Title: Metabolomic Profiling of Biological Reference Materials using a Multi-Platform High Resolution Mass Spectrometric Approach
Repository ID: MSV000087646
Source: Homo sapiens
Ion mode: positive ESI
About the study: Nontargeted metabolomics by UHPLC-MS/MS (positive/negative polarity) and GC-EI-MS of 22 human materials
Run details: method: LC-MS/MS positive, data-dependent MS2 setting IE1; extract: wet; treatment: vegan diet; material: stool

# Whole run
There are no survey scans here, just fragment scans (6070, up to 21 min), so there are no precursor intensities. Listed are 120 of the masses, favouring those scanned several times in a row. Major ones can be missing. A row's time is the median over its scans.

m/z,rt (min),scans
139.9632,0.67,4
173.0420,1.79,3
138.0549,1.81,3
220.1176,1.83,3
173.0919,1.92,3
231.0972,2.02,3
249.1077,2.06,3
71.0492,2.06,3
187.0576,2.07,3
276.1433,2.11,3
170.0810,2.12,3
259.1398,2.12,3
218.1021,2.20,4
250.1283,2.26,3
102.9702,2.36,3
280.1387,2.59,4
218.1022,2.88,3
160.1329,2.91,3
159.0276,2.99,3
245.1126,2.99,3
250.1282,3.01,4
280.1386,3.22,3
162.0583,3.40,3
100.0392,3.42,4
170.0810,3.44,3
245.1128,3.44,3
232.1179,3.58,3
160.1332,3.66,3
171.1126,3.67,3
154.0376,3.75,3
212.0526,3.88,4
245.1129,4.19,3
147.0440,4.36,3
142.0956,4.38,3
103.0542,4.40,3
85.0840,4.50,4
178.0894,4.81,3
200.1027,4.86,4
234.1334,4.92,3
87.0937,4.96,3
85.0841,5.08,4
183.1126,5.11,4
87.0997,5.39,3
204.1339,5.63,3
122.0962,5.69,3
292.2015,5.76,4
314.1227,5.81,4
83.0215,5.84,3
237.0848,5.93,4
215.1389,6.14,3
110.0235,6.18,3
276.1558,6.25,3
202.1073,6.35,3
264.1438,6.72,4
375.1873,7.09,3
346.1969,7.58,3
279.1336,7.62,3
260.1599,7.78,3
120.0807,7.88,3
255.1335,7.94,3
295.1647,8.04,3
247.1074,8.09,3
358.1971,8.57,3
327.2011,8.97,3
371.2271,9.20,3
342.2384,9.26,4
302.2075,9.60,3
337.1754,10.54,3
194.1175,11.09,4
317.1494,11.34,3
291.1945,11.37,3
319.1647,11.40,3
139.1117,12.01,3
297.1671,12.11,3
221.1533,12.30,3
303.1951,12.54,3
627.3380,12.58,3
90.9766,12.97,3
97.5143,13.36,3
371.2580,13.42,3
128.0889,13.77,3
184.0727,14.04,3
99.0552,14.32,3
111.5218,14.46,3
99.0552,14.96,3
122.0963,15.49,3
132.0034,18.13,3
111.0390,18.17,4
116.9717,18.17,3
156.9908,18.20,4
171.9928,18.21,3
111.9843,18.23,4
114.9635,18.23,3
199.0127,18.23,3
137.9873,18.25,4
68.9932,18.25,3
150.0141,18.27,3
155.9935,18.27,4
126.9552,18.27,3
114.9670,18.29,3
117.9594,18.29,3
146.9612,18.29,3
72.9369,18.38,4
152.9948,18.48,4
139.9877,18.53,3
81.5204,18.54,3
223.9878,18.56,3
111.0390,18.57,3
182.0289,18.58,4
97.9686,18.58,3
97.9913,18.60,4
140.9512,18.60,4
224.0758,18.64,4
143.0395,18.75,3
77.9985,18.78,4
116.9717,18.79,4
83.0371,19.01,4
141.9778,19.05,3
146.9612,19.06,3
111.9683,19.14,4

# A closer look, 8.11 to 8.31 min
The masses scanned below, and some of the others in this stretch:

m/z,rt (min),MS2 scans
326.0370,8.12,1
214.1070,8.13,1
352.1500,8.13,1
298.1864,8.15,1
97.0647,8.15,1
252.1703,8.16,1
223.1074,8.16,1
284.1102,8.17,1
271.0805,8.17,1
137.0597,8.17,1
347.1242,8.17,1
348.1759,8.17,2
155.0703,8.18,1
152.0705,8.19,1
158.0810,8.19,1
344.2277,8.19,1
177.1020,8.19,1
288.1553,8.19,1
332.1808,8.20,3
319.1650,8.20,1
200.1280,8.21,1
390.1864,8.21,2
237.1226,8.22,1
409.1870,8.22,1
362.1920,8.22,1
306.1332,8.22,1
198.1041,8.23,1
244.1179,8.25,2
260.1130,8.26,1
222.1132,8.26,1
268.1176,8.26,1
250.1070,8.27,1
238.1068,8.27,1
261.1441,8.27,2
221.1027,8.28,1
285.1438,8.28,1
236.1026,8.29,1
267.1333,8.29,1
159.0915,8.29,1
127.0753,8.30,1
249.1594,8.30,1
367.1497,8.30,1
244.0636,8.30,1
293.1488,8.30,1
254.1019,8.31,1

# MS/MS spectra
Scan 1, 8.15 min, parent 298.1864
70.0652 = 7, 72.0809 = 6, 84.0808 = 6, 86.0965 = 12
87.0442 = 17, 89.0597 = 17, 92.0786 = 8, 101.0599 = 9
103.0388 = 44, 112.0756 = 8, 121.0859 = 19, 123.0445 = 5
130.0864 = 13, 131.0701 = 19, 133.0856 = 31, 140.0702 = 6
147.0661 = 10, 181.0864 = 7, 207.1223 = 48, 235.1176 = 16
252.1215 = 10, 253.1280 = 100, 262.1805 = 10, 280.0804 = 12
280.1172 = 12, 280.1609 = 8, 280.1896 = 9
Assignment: Likely formula C12H24O7 ([M+NH4]+, ion C12H28NO7+). Estimated probability 0.77.
Assigned peaks:
  87.0442: C4H7O2+
  89.0597: C4H9O2+
  101.0599: C5H9O2+
  103.0388: C4H7O3+
  121.0859: C5H13O3+
  123.0445: C7H7O2+
  131.0701: C6H11O3+
  133.0856: C6H13O3+
  147.0661: C6H11O4+
  181.0864: C10H13O3+
  207.1223: C9H19O5+ (loss of C3H9NO2)
  235.1176: C10H19O6+
  253.1280: C10H21O7+ (loss of C2H7N)
Ranked candidates for C12H24O7 [M+NH4]+:
  CCOC(=O)COCCOCCOCCOCCO, p=0.26
  other, p=0.74

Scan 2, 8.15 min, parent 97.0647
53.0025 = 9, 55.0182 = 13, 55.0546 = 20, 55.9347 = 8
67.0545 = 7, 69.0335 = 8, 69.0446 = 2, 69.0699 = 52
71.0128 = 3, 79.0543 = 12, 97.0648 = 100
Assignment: Composition C6H9O+; not identified further. Estimated probability 1.00.
Assigned peaks:
  53.0025: C3HO+ (loss of C3H8)
  55.0182: C3H3O+ (loss of C3H6)
  55.0546: C4H7+ (loss of C2H2O)
  67.0545: C5H7+ (loss of CH2O)
  69.0335: C4H5O+ (loss of C2H4)
  69.0699: C5H9+ (loss of CO)
  79.0543: C6H7+ (loss of H2O)
  97.0648: C6H9O+ precursor

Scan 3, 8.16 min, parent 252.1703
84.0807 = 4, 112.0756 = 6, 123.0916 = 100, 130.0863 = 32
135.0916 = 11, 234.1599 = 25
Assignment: Composition C13H22N3O2+; not identified further. Estimated probability 0.90.
Assigned peaks:
  112.0756: C6H10NO+
  123.0916: C7H11N2+
  130.0863: C6H12NO2+
  135.0916: C8H11N2+
  234.1599: C13H20N3O+ (loss of H2O)

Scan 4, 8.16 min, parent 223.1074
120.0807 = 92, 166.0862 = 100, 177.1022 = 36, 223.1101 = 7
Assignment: Glycyl-L-phenylalanine, C11H14N2O3, [M+H]+, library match (level 2). SMILES NCC(=O)NC(Cc1ccccc1)C(=O)O. Belongs to Carboxylic acids and derivatives.
Assigned peaks:
  120.0807: C8H10N+ phenylalanine immonium
  166.0862: C9H12NO2+ (*NC(Cc1ccccc1)C(=O)O)
  177.1022: C10H13N2O+ (loss of CH2O2)
  223.1101: C11H15N2O3+ precursor

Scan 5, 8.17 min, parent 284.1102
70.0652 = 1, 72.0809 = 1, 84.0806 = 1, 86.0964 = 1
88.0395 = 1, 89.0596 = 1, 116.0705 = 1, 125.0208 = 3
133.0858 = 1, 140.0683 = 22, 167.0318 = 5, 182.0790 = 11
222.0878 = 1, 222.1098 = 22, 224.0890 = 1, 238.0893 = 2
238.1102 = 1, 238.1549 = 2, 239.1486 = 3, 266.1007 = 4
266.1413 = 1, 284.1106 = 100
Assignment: Likely formula C11H19NO6 ([M+Na]+, ion C11H19NNaO6+). Estimated probability 0.98.
Assigned peaks:
  70.0652: C4H8N+
  89.0596: C4H9O2+
  125.0208: C4H6NaO3+
  133.0858: C6H13O3+
  140.0683: C5H11NNaO2+
  167.0318: C6H8NaO4+
  182.0790: C7H13NNaO3+
  222.1098: C10H17NNaO3+ (loss of CH2O3)
  224.0890: C9H15NNaO4+ (loss of C2H4O2)
  266.1007: C11H17NNaO5+ (loss of H2O)
  284.1106: C11H19NNaO6+ precursor

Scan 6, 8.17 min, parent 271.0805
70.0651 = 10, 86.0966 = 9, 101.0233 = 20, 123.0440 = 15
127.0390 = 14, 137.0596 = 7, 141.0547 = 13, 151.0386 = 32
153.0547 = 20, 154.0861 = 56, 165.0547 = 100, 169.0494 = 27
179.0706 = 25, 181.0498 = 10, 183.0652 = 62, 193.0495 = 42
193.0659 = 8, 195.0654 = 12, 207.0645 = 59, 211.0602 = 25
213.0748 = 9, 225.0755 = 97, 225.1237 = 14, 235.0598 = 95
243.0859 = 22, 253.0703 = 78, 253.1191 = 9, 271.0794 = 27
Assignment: Formula only (level 4): C12H14O7, [M+H]+.
Assigned peaks:
  101.0233: C4H5O3+
  123.0440: C7H7O2+
  127.0390: C6H7O3+
  137.0596: C8H9O2+
  141.0547: C7H9O3+
  151.0386: C8H7O3+
  153.0547: C8H9O3+
  165.0547: C9H9O3+
  169.0494: C8H9O4+
  179.0706: C10H11O3+ (loss of C2H4O4)
  181.0498: C9H9O4+ (loss of C3H6O3)
  183.0652: C9H11O4+ (loss of C3H4O3)
  193.0495: C10H9O4+ (loss of C2H6O3)
  195.0654: C10H11O4+ (loss of C2H4O3)
  207.0645: C11H11O4+ (loss of CH2O2 + H2O)
  211.0602: C10H11O5+ (loss of C2H4O2)
  213.0748: C10H13O5+ (loss of C2H2O2)
  225.0755: C11H13O5+ (loss of CH2O2)
  235.0598: C12H11O5+ (loss of 2 H2O)
  243.0859: C11H15O6+ (loss of CO)
  253.0703: C12H13O6+ (loss of H2O)
  271.0794: C12H15O7+ precursor

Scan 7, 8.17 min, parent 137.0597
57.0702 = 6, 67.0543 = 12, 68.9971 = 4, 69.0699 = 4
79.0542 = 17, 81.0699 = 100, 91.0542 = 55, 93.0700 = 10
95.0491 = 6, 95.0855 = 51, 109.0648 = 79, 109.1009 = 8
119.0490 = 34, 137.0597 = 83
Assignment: Composition C8H9O2+; not identified further. Estimated probability 1.00.
Assigned peaks:
  67.0543: C5H7+ (loss of C3H2O2)
  79.0542: C6H7+ (loss of C2H2O2)
  81.0699: C6H9+ (loss of C2O2)
  91.0542: C7H7+ (loss of CH2O2)
  93.0700: C7H9+ (loss of CO2)
  95.0491: C6H7O+ (loss of C2H2O)
  109.0648: C7H9O+ (loss of CO)
  119.0490: C8H7O+ (loss of H2O)
  137.0597: C8H9O2+ precursor
Ranked candidates for C8H8O2 [M+H]+:
  3-ethylcyclohexa-3,5-diene-1,2-dione, CCC1=CC=CC(=O)C1=O, p=0.10
  4-ethylcyclohexa-3,5-diene-1,2-dione, CCC1=CC(=O)C(=O)C=C1, p=0.06
  CC(O)=C1C=CC=CC1=O, p=0.04
  2-hydroxy-3-methylcyclohepta-2,4,6-trien-1-one, Cc1ccccc(=O)c1O, p=0.04
  other, p=0.76

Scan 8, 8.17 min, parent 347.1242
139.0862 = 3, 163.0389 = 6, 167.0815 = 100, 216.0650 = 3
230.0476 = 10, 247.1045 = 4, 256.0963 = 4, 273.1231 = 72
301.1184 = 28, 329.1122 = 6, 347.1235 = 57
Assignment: Likely formula C17H18N2O6 ([M+H]+, ion C17H19N2O6+). Estimated probability 0.94.
Assigned peaks:
  163.0389: C9H7O3+
  167.0815: C8H11N2O2+
  256.0963: C15H14NO3+ (loss of C2H5NO3)
  273.1231: C15H17N2O3+ (loss of C2H2O3)
  301.1184: C16H17N2O4+ (loss of CH2O2)
  329.1122: C17H17N2O5+ (loss of H2O)
  347.1235: C17H19N2O6+ precursor

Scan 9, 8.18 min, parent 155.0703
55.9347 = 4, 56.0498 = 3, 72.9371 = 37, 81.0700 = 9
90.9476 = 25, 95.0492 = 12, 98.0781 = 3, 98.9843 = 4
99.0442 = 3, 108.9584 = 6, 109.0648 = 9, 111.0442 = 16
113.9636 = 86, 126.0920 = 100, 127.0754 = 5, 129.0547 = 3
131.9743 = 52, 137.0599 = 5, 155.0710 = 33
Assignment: Composition C8H11O3+; not identified further. A better scan would help confirm this. Some main peaks are unassigned, so the spectrum may be mixed.

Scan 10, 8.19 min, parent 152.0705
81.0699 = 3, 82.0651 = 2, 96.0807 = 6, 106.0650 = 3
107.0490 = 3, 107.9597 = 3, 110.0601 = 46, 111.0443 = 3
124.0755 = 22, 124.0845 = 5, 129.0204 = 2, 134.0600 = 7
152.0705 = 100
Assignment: Composition C8H10NO2+; not identified further. Estimated probability 1.00.
Assigned peaks:
  81.0699: C6H9+ (loss of C2HNO2)
  82.0651: C5H8N+ (loss of C3H2O2)
  96.0807: C6H10N+ (loss of C2O2)
  106.0650: C7H8N+ (loss of CH2O2)
  107.0490: C7H7O+ (loss of CH3NO)
  110.0601: C6H8NO+ (loss of C2H2O)
  111.0443: C6H7O2+ (loss of C2H3N)
  124.0755: C7H10NO+ (loss of CO)
  134.0600: C8H8NO+ (loss of H2O)
  152.0705: C8H10NO2+ precursor

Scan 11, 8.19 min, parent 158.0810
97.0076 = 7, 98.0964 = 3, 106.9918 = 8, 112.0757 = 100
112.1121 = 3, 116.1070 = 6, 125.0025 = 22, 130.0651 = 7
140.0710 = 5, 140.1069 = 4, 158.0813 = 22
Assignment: Composition C7H12NO3+; not identified further. Estimated probability 1.00. Class: Carboxylic acids and derivatives.
Assigned peaks:
  112.0757: C6H10NO+ (loss of CH2O2)
  140.0710: C7H10NO2+ (loss of H2O)
  158.0813: C7H12NO3+ precursor
Ranked candidates:
  2-aminoheptanedioic acid, NC(CCCCC(=O)O)C(=O)O as [M+H-H2O]+, p=0.19
  5-methyl-6-oxopiperidine-2-carboxylic acid, CC1CCC(C(=O)O)NC1=O as [M+H]+, p=0.05
  other, p=0.76

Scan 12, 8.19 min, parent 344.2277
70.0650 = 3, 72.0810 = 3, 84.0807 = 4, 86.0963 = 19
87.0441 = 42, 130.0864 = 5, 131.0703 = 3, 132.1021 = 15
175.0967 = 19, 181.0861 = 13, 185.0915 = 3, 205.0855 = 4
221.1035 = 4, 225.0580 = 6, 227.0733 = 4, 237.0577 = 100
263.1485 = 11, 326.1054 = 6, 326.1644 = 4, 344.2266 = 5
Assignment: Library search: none. No formula scored well. By mass alone: 132.1021 C6H14NO2+, 130.0864 C6H12NO2+, 87.0441 C4H7O2+, 86.0963 C5H12N+. Commonly read as 86.0963 (leucine or isoleucine immonium), though other structures fit.

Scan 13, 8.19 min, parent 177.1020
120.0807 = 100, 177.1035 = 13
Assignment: Composition C10H13N2O+; not identified further. Possibly formed in the source. Estimated probability 1.00.
Assigned peaks:
  120.0807: C8H10N+ (loss of C2H3NO)
  177.1035: C10H13N2O+ precursor

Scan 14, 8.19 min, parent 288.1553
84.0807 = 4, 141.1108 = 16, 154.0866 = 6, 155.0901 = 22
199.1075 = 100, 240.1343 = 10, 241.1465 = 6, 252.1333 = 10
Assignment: Likely formula C12H21N3O5 ([M+H]+, ion C12H22N3O5+). Estimated probability 0.70.
Assigned peaks:
  154.0866: C8H12NO2+
  199.1075: C9H15N2O3+ (loss of C3H7NO2)
  240.1343: C11H18N3O3+ (loss of CH4O2)
  252.1333: C12H18N3O3+ (loss of 2 H2O)

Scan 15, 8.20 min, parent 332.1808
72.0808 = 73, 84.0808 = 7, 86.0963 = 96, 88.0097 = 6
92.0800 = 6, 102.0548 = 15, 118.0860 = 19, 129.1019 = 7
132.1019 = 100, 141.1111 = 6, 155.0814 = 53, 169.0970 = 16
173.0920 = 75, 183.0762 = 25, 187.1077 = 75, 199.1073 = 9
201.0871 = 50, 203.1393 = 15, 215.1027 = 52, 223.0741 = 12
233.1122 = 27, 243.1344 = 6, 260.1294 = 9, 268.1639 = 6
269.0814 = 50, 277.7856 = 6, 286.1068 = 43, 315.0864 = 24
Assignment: Likely formula C14H25N3O6 ([M+H]+, ion C14H26N3O6+). Estimated probability 0.96.
Assigned peaks:
  72.0808: C4H10N+
  84.0808: C5H10N+
  86.0963: C5H12N+
  102.0548: C4H8NO2+
  118.0860: C5H12NO2+
  129.1019: C6H13N2O+
  132.1019: C6H14NO2+
  155.0814: C7H11N2O2+
  169.0970: C8H13N2O2+
  173.0920: C7H13N2O3+
  183.0762: C8H11N2O3+
  187.1077: C8H15N2O3+
  199.1073: C9H15N2O3+
  201.0871: C8H13N2O4+
  203.1393: C9H19N2O3+
  215.1027: C9H15N2O4+
  233.1122: C9H17N2O5+ (loss of C5H9NO)
  243.1344: C11H19N2O4+ (loss of C3H7NO2)

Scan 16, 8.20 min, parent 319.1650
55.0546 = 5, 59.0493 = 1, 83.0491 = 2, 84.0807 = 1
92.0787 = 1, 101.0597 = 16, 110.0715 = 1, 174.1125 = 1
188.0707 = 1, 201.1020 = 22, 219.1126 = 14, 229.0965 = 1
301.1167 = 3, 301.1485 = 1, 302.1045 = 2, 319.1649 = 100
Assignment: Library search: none. Tentative formulas, best first: C17H23N2O4+, score 0.86. Assuming C17H23N2O4+: assigned ions: 229.0965 C13H13N2O2+, 219.1126 C12H15N2O2+, 201.1020 C12H13N2O+, 174.1125 C8H16NO3+, 101.0597 C5H9O2+, 84.0807 C5H10N+, 83.0491 C5H7O+, 59.0493 C3H7O+, 55.0546 C4H7+.

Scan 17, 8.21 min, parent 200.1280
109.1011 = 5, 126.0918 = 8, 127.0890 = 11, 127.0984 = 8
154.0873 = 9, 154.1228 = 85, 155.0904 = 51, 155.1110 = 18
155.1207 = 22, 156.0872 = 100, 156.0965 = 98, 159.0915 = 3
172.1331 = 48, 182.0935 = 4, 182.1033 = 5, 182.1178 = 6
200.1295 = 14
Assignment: Likely formula C10H17NO3 ([M+H]+, ion C10H18NO3+). Some main peaks are unassigned, so the spectrum may be mixed.

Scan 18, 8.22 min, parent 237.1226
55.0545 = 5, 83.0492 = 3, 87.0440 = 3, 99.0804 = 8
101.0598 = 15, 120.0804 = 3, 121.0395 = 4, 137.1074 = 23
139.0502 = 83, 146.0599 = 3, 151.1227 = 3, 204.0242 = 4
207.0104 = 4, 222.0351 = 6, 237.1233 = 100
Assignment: Likely formula C12H16N2O3 ([M+H]+, ion C12H17N2O3+). A better scan would help confirm this. Estimated probability 0.72.
Assigned peaks:
  55.0545: C4H7+
  99.0804: C6H11O+
  101.0598: C5H9O2+
  121.0395: C6H5N2O+
  137.1074: C8H13N2+
  139.0502: C6H7N2O2+ (loss of C6H10O)
  237.1233: C12H17N2O3+ precursor

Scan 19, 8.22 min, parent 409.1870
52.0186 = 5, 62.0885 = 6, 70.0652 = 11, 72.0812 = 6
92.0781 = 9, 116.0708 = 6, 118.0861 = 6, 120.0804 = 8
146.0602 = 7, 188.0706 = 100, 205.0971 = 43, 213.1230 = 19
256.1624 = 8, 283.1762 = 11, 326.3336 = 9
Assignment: Tentative composition C22H25N4O4+. This ion alone may not settle the call. Estimated probability 0.68.
Assigned peaks:
  52.0186: C3H2N+
  70.0652: C4H8N+
  72.0812: C4H10N+
  116.0708: C5H10NO2+
  118.0861: C5H12NO2+
  120.0804: C8H10N+
  146.0602: C9H8NO+
  188.0706: C11H10NO2+
  205.0971: C11H13N2O2+
  213.1230: C10H17N2O3+

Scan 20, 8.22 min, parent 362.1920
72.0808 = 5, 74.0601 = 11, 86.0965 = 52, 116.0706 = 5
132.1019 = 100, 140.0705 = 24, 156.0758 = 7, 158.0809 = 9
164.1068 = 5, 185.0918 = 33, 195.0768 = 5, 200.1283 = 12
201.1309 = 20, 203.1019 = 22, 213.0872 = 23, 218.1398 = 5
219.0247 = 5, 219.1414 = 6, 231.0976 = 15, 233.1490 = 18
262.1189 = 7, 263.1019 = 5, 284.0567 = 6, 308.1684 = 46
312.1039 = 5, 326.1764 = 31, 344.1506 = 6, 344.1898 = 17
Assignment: Likely formula C15H27N3O7 ([M+H]+, ion C15H28N3O7+). Estimated probability 0.91.
Assigned peaks:
  72.0808: C4H10N+
  74.0601: C3H8NO+
  86.0965: C5H12N+
  116.0706: C5H10NO2+
  132.1019: C6H14NO2+
  140.0705: C7H10NO2+
  156.0758: C6H10N3O2+
  158.0809: C7H12NO3+
  164.1068: C10H14NO+
  185.0918: C8H13N2O3+
  195.0768: C9H11N2O3+
  200.1283: C10H18NO3+
  203.1019: C8H15N2O4+
  213.0872: C9H13N2O4+
  219.0247: C6H7N2O7+
  231.0976: C9H15N2O5+
  233.1490: C10H21N2O4+
  262.1189: C13H16N3O3+
  263.1019: C13H15N2O4+
Ranked candidates for C15H27N3O7 [M+H]+:
  Glu-Thr-Leu, CC(C)CC(NC(=O)C(NC(=O)C(N)CCC(=O)O)C(C)O)C(=O)O, p=0.07
  Glu-Thr-Ile, CCC(C)C(NC(=O)C(NC(=O)C(N)CCC(=O)O)C(C)O)C(=O)O, p=0.04
  other, p=0.89

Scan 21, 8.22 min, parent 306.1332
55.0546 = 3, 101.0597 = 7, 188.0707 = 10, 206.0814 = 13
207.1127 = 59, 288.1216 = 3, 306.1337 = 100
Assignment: Tentative composition C16H20NO5+. This spectrum alone may not be enough to confirm it.

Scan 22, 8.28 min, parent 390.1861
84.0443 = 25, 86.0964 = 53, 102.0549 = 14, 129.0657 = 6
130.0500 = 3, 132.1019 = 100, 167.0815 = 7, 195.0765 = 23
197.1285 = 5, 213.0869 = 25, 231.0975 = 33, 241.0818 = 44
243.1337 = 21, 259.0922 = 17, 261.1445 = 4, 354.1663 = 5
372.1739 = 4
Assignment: [M+H]+ of C16H27N3O8; a weak lead is Glu-Glu-Leu, CC(C)CC(NC(=O)C(CCC(=O)O)NC(=O)C(N)CCC(=O)O)C(=O)O or something close to it. Estimated probability 0.52. Class: Polypeptides.
Assigned peaks:
  84.0443: C4H6NO+
  86.0964: C5H12N+
  102.0549: C4H8NO2+
  129.0657: C5H9N2O2+
  132.1019: C6H14NO2+
  167.0815: C8H11N2O2+
  195.0765: C9H11N2O3+
  197.1285: C10H17N2O2+
  213.0869: C9H13N2O4+
  231.0975: C9H15N2O5+
  241.0818: C10H13N2O5+
  243.1337: C11H19N2O4+
  259.0922: C10H15N2O6+
  354.1663: C16H24N3O6+ (loss of 2 H2O)
Ranked candidates for C16H27N3O8 [M+H]+:
  Glu-Glu-Leu, CC(C)CC(NC(=O)C(CCC(=O)O)NC(=O)C(N)CCC(=O)O)C(=O)O, p=0.34
  Glu-Glu-Ile, CCC(C)C(NC(=O)C(CCC(=O)O)NC(=O)C(N)CCC(=O)O)C(=O)O, p=0.10
  other, p=0.56

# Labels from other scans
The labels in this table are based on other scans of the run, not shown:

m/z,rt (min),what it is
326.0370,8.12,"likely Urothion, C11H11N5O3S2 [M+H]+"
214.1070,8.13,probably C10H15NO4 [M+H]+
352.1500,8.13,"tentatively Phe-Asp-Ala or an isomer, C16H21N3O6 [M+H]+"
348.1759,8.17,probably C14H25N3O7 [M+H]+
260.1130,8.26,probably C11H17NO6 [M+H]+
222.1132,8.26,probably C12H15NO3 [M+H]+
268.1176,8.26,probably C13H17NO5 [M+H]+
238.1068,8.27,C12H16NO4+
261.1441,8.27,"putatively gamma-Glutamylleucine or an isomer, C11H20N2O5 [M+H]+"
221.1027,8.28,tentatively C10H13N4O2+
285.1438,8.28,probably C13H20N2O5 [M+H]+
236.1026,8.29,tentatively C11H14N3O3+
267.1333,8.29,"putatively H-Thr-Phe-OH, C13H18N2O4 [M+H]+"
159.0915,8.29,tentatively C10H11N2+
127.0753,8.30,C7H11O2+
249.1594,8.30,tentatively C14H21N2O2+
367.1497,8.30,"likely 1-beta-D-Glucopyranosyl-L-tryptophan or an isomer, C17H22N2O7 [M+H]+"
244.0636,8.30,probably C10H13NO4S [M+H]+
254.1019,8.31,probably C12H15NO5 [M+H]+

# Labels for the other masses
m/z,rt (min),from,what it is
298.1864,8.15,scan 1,probably C12H24O7 [M+NH4]+
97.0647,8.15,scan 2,C6H9O+
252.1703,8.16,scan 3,C13H22N3O2+
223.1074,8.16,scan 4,"putatively Glycyl-L-phenylalanine, C11H14N2O3 [M+H]+"
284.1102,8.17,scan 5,probably C11H19NO6 [M+Na]+
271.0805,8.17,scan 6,probably C12H14O7 [M+H]+
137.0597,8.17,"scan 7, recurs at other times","C8H9O2+ (perhaps background, or a peak's tail)"
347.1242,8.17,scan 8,probably C17H18N2O6 [M+H]+
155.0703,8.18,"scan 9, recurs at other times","probably C8H11O3+ (the spectrum may be mixed) (perhaps background, or a peak's tail)"
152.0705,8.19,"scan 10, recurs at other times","C8H10NO2+ (perhaps background, or a peak's tail)"
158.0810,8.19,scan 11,C7H12NO3+
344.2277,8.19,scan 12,unassigned
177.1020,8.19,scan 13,C10H13N2O+
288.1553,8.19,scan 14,probably C12H21N3O5 [M+H]+
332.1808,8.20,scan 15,probably C14H25N3O6 [M+H]+
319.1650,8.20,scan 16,unassigned
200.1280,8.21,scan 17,probably C10H17NO3 [M+H]+ (the spectrum may be mixed)
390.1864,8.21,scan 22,"tentatively Glu-Glu-Leu or an isomer, C16H27N3O8 [M+H]+"
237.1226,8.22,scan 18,probably C12H16N2O3 [M+H]+
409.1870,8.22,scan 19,tentatively C22H25N4O4+
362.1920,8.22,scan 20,probably C15H27N3O7 [M+H]+
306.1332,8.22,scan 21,tentatively C16H20NO5+
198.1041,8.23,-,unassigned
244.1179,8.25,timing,probably [M+H-NH3]+ of the molecule that gives 261.1441 (putatively gamma-Glutamylleucine or an isomer)
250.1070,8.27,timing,probably [M+H-H2O]+ of the molecule that gives 268.1176 (C13H17NO5)
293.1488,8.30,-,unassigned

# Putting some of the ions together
- At 8.26 min, 2 masses probably come from one molecule, C13H17NO5: 268.1176 [M+H]+ and 250.1070 [M+H-H2O]+.
- At 8.27 min, 2 masses probably come from one molecule, putatively gamma-Glutamylleucine or an isomer (C11H20N2O5): 261.1441 [M+H]+ and 244.1179 [M+H-NH3]+.